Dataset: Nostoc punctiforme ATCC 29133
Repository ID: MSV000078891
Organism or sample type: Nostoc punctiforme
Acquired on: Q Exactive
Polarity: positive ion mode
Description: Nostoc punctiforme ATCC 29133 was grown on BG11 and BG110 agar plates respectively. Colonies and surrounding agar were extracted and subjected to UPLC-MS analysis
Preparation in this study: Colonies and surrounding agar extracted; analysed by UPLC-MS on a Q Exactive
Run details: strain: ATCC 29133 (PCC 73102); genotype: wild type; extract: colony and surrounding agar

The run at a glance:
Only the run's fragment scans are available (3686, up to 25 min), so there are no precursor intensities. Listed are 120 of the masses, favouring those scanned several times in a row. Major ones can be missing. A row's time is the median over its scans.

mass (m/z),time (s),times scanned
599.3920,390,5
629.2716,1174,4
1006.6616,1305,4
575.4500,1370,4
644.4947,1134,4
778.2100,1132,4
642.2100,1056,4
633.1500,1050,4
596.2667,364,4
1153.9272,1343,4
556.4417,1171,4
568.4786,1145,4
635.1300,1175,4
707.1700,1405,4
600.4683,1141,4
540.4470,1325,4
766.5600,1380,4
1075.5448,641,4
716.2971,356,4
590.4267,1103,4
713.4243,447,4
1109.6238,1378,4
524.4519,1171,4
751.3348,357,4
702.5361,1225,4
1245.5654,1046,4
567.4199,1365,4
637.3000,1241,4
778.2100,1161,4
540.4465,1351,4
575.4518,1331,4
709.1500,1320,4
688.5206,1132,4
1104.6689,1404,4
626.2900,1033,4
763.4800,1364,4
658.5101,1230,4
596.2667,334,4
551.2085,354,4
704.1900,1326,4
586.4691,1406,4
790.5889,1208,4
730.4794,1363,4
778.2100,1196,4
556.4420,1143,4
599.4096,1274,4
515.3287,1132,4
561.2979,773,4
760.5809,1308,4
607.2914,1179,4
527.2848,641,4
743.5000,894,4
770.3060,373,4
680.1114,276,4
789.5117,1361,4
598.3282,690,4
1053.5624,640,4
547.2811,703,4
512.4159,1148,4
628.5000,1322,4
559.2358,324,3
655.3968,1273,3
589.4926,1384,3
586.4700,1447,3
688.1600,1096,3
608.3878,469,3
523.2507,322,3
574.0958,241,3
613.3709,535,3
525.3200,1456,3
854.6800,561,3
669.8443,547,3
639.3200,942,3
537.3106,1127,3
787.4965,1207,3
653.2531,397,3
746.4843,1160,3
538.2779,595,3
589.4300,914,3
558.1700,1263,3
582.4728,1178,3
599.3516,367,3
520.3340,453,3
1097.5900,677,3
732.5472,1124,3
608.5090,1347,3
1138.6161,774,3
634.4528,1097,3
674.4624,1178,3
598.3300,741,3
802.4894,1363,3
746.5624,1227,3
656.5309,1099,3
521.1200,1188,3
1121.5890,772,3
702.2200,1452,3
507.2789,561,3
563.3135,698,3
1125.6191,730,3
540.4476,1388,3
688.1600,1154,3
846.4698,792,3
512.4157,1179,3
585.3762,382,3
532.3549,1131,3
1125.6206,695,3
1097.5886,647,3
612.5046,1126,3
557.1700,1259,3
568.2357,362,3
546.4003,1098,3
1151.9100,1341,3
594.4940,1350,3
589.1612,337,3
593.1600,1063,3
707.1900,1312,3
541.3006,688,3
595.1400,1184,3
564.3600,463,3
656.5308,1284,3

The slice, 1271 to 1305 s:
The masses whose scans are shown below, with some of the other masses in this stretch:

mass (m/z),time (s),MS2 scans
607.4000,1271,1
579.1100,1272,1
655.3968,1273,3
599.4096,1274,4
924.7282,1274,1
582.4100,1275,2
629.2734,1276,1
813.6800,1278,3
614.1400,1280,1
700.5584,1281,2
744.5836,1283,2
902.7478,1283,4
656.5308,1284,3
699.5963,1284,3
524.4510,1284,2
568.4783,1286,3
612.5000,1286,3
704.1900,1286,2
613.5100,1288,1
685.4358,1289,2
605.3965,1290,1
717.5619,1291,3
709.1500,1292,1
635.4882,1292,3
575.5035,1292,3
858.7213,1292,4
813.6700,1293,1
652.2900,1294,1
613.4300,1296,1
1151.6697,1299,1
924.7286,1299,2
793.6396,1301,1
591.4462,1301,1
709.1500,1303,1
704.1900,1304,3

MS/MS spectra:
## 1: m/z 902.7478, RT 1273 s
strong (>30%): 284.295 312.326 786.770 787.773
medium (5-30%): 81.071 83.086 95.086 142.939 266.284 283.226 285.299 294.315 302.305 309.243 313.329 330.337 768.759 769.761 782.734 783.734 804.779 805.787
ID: By mass alone: 95.086 C7H11+, 83.086 C6H11+, 81.071 C6H9+.

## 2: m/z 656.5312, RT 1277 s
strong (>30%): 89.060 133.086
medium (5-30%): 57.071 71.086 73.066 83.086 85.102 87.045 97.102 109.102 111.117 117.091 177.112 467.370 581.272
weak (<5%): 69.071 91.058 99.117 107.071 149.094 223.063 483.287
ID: Tentatively CCCCCCCCCCCCCCCCOCCOCCOCCOCCOCCOCCOCCOCCOCCO or a related isomer (C34H70O10, [M+NH4]+). (p = 0.62). Class: Organooxygen compounds.
Fragment ions:
  117.091 = C6H13O2+
  111.117 = C8H15+
  109.102 = C8H13+
  107.071 = C4H11O3+
  99.117 = C7H15+
  97.102 = C7H13+
  87.045 = C4H7O2+
  85.102 = C6H13+
  83.086 = C6H11+
  73.066 = C4H9O+
  71.086 = C5H11+
  57.071 = C4H9+

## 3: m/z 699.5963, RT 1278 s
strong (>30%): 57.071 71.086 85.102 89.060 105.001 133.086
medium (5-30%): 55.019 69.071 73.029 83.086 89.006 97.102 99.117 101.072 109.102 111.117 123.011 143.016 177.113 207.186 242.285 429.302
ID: By mass alone: 111.117 C8H15+, 109.102 C8H13+, 101.072 C4H9N2O+, 99.117 C7H15+, 97.102 C7H13+, 89.060 C4H9O2+, 85.102 C6H13+, 83.086 C6H11+, 73.029 C3H5O2+, 71.086 C5H11+, 69.071 C5H9+, 57.071 C4H9+, 55.019 C3H3O+.

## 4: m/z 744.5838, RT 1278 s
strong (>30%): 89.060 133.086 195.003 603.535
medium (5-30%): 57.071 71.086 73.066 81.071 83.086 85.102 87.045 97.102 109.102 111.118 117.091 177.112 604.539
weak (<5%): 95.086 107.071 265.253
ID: C38H82NO12+; most likely C38H78O12 as [M+NH4]+. No structure assigned. (p = 0.83).
Fragment ions:
  265.253 = C18H33O+
  177.112 = C8H17O4+
  133.086 = C6H13O3+
  117.091 = C6H13O2+
  111.118 = C8H15+
  109.102 = C8H13+
  107.071 = C4H11O3+
  97.102 = C7H13+
  95.086 = C7H11+
  89.060 = C4H9O2+
  87.045 = C4H7O2+
  85.102 = C6H13+
  83.086 = C6H11+
  81.071 = C6H9+
  73.066 = C4H9O+
  71.086 = C5H11+
  57.071 = C4H9+
Ranked candidates for C38H78O12 [M+NH4]+:
  CCCCCCCCCCCCCCCCOCCOCCOCCOCCOCCOCCOCCOCCOCCOCCOCCO (0.49)
  not listed (0.51)

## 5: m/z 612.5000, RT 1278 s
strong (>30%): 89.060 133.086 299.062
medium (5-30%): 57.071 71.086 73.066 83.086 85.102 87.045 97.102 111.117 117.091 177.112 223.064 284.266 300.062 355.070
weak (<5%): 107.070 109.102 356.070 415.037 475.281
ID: By mass alone: 111.117 C8H15+, 97.102 C7H13+, 89.060 C4H9O2+, 87.045 C4H7O2+, 85.102 C6H13+, 83.086 C6H11+, 73.066 C4H9O+, 71.086 C5H11+, 57.071 C4H9+.

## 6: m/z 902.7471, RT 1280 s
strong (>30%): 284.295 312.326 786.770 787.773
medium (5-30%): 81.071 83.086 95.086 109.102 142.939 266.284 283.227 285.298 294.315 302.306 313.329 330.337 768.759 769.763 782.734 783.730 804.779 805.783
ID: By mass alone: 109.102 C8H13+, 95.086 C7H11+, 83.086 C6H11+, 81.071 C6H9+.

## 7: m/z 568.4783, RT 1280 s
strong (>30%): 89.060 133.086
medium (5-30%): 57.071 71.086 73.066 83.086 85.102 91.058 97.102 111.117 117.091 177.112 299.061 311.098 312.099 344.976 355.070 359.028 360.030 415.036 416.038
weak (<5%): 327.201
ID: Tentatively CCCCCCCCCCCCCCCCOCCOCCOCCOCCOCCOCCOCCO or a related isomer (C30H62O8, [M+NH4]+). (p = 0.62). Class: Organooxygen compounds.
Fragment ions:
  117.091 = C6H13O2+
  111.117 = C8H15+
  97.102 = C7H13+
  85.102 = C6H13+
  83.086 = C6H11+
  73.066 = C4H9O+
  71.086 = C5H11+
  57.071 = C4H9+

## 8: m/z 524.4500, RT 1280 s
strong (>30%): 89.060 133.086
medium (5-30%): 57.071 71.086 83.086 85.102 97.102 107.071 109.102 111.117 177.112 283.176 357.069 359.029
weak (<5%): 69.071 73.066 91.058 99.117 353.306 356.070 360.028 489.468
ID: Tentatively CCCCCCCCCCCCCCCCOCCOCCOCCOCCOCCOCCO or a related isomer (C28H58O7, [M+NH4]+). (p = 0.54). Class: Organooxygen compounds.
Fragment ions:
  283.176 = C12H27O7+
  111.117 = C8H15+
  109.102 = C8H13+
  107.071 = C4H11O3+
  99.117 = C7H15+
  97.102 = C7H13+
  85.102 = C6H13+
  83.086 = C6H11+
  73.066 = C4H9O+
  71.086 = C5H11+
  69.071 = C5H9+
  57.071 = C4H9+

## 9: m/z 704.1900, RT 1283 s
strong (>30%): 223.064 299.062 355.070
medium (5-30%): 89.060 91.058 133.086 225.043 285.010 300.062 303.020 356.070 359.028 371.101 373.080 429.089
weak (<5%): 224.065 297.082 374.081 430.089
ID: Likely siloxane background ion. (p = 0.95)

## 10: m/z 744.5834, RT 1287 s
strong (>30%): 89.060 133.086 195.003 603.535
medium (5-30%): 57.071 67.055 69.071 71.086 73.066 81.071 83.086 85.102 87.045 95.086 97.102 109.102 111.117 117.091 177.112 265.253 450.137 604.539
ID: C38H82NO12+; most likely C38H78O12 as [M+NH4]+. No structure assigned. (p = 0.83).
Fragment ions:
  265.253 = C18H33O+
  177.112 = C8H17O4+
  133.086 = C6H13O3+
  117.091 = C6H13O2+
  111.117 = C8H15+
  109.102 = C8H13+
  97.102 = C7H13+
  95.086 = C7H11+
  89.060 = C4H9O2+
  87.045 = C4H7O2+
  85.102 = C6H13+
  83.086 = C6H11+
  81.071 = C6H9+
  73.066 = C4H9O+
  71.086 = C5H11+
  69.071 = C5H9+
  67.055 = C5H7+
  57.071 = C4H9+
Ranked candidates for C38H78O12 [M+NH4]+:
  CCCCCCCCCCCCCCCCOCCOCCOCCOCCOCCOCCOCCOCCOCCOCCOCCO (0.49)
  not listed (0.51)

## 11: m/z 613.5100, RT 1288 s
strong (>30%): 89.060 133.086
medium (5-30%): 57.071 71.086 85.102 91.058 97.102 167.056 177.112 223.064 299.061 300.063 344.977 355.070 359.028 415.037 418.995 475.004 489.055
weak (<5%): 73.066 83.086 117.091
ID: Ion formula probably C32H70NO9+. What was isolated is the M+1 isotope of that ion. (p = 0.56)

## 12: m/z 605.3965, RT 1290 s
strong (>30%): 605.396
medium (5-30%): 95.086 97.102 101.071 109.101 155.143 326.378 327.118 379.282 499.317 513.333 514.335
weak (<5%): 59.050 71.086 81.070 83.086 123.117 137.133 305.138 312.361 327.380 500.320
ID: By mass alone: 137.133 C10H17+, 123.117 C9H15+, 109.101 C8H13+, 101.071 C4H9N2O+, 97.102 C7H13+, 95.086 C7H11+, 83.086 C6H11+, 81.070 C6H9+, 71.086 C5H11+, 59.050 C3H7O+.

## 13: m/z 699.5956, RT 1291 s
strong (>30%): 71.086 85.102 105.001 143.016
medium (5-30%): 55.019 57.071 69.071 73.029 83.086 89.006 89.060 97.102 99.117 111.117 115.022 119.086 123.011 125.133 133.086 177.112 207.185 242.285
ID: By mass alone: 125.133 C9H17+, 119.086 C9H11+, 111.117 C8H15+, 99.117 C7H15+, 97.102 C7H13+, 89.060 C4H9O2+, 85.102 C6H13+, 83.086 C6H11+, 73.029 C3H5O2+, 71.086 C5H11+, 69.071 C5H9+, 57.071 C4H9+, 55.019 C3H3O+.

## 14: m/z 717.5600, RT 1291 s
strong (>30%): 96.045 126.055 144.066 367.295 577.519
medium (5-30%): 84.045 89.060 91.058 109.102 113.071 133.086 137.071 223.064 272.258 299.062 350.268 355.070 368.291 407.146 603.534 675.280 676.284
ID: By mass alone: 144.066 C6H10NO3+, 113.071 C5H9N2O+, 109.102 C8H13+, 96.045 C5H6NO+, 89.060 C4H9O2+, 84.045 C4H6NO+.

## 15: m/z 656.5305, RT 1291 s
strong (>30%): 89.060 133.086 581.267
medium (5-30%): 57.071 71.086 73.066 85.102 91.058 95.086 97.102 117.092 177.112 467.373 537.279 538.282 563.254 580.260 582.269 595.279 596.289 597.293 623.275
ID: C34H74NO10+; most likely C34H70O10 as [M+NH4]+. No structure assigned. (p = 0.87). Class: Organooxygen compounds.
Fragment ions:
  117.092 = C6H13O2+
  97.102 = C7H13+
  95.086 = C7H11+
  85.102 = C6H13+
  73.066 = C4H9O+
  71.086 = C5H11+
  57.071 = C4H9+
Ranked candidates for C34H70O10 [M+NH4]+:
  CCCCCCCCCCCCCCCCOCCOCCOCCOCCOCCOCCOCCOCCOCCO (0.44)
  CCCCCCCCCCCCCCCCC(O)COCCOCCOCCOCCOCCOCCOCCOCCO (0.05)
  CCCCCCCCOCCOCCOCCOCCOCCOCCOCCOCCOCCOCCCCCCCC (0.05)
  not listed (0.46)

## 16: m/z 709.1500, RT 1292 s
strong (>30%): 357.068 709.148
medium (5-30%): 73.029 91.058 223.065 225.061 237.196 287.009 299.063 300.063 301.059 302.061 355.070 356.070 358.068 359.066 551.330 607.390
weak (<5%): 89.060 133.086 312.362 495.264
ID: By mass alone: 89.060 C4H9O2+, 73.029 C3H5O2+.

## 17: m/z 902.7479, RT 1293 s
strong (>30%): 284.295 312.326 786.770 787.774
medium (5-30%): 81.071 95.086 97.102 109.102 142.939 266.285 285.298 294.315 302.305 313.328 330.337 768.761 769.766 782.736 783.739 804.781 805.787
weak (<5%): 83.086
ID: By mass alone: 109.102 C8H13+, 97.102 C7H13+, 95.086 C7H11+, 81.071 C6H9+.

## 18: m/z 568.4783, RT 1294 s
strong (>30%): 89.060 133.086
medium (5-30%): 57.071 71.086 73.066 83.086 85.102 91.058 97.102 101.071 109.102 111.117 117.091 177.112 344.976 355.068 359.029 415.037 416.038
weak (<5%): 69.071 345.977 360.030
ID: Tentatively CCCCCCCCCCCCCCCCOCCOCCOCCOCCOCCOCCOCCO or a related isomer (C30H62O8, [M+NH4]+). (p = 0.63). Class: Organooxygen compounds.
Fragment ions:
  117.091 = C6H13O2+
  111.117 = C8H15+
  109.102 = C8H13+
  97.102 = C7H13+
  85.102 = C6H13+
  83.086 = C6H11+
  73.066 = C4H9O+
  71.086 = C5H11+
  69.071 = C5H9+
  57.071 = C4H9+

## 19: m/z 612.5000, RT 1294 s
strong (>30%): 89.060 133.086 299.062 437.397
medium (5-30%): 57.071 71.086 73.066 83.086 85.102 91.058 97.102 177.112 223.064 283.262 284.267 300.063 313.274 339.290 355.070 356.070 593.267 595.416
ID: Ion formula probably C39H66NO4+. This scan alone may not settle the call.

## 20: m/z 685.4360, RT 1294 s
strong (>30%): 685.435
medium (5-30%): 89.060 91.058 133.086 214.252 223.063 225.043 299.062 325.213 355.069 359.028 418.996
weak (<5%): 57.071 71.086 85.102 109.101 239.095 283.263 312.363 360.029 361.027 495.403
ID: The ion is C42H63NaO4P+. This ion alone may not settle the call.

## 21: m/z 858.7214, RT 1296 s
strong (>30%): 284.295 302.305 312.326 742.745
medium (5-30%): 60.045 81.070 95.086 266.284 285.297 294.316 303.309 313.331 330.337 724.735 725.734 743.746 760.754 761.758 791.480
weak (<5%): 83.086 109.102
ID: By mass alone: 95.086 C7H11+, 81.070 C6H9+, 60.045 C2H6NO+.

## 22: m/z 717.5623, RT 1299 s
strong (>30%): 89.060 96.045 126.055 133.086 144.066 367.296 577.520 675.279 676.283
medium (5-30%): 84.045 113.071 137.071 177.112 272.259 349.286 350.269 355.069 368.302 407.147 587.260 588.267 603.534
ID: Tentative formulas, best first: C39H77N2O9+ 0.22. By mass alone: 144.066 C6H10NO3+, 113.071 C5H9N2O+, 96.045 C5H6NO+, 89.060 C4H9O2+, 84.045 C4H6NO+.

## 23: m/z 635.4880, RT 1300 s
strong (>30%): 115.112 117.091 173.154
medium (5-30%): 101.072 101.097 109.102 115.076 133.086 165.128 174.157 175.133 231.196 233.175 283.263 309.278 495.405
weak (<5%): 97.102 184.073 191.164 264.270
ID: By mass alone: 117.091 C6H13O2+, 115.112 C7H15O+, 115.076 C6H11O2+, 109.102 C8H13+, 101.097 C6H13O+, 101.072 C4H9N2O+.

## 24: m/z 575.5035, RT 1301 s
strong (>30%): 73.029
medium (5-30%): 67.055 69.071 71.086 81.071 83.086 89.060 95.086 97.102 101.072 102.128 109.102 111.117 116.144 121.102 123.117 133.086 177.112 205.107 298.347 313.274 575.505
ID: Ion formula probably C37H67O4+.
Fragment ions:
  575.505 = precursor
  313.274 = C19H37O3+
  123.117 = C9H15+
  121.102 = C9H13+
  111.117 = C8H15+
  109.102 = C8H13+
  97.102 = C7H13+
  95.086 = C7H11+
  83.086 = C6H11+
  81.071 = C6H9+
  73.029 = C3H5O2+
  71.086 = C5H11+
  69.071 = C5H9+
  67.055 = C5H7+

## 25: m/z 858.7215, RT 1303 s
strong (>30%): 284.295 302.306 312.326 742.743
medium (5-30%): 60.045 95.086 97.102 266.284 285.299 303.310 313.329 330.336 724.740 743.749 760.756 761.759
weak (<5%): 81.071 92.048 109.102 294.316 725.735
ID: By mass alone: 97.102 C7H13+, 95.086 C7H11+, 60.045 C2H6NO+.

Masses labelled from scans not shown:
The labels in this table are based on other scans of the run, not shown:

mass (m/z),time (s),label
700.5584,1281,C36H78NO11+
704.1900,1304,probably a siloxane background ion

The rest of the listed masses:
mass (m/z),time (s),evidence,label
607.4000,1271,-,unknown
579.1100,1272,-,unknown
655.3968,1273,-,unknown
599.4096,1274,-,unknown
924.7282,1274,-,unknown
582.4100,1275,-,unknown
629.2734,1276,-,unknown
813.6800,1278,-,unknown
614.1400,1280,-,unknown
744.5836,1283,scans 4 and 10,probably C38H78O12 [M+NH4]+
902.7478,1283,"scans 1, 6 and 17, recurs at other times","unknown (perhaps background, or a peak's tail)"
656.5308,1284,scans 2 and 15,"tentatively CCCCCCCCCCCCCCCCOCCOCCOCCOCCOCCOCCOCCOCCOCCO or an isomer, C34H70O10 [M+NH4]+, usually a lab contaminant"
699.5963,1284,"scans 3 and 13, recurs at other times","unknown (perhaps background, or a peak's tail)"
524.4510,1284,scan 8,"tentatively CCCCCCCCCCCCCCCCOCCOCCOCCOCCOCCOCCO or an isomer, C28H58O7 [M+NH4]+, usually a lab contaminant"
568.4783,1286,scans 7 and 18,"tentatively CCCCCCCCCCCCCCCCOCCOCCOCCOCCOCCOCCOCCO or an isomer, C30H62O8 [M+NH4]+, usually a lab contaminant"
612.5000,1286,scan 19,tentatively C39H66NO4+
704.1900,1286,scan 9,probably a siloxane background ion
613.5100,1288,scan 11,perhaps an isotope peak of C32H70NO9+
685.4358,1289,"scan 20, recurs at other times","probably C42H63NaO4P+ (perhaps background, or a peak's tail)"
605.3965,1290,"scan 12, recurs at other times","unknown (perhaps background, or a peak's tail)"
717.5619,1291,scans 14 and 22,unknown
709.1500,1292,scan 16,unknown
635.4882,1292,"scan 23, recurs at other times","unknown (perhaps background, or a peak's tail)"
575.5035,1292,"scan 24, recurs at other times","tentatively C37H67O4+ (perhaps background, or a peak's tail)"
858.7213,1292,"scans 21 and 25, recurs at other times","unknown (perhaps background, or a peak's tail)"
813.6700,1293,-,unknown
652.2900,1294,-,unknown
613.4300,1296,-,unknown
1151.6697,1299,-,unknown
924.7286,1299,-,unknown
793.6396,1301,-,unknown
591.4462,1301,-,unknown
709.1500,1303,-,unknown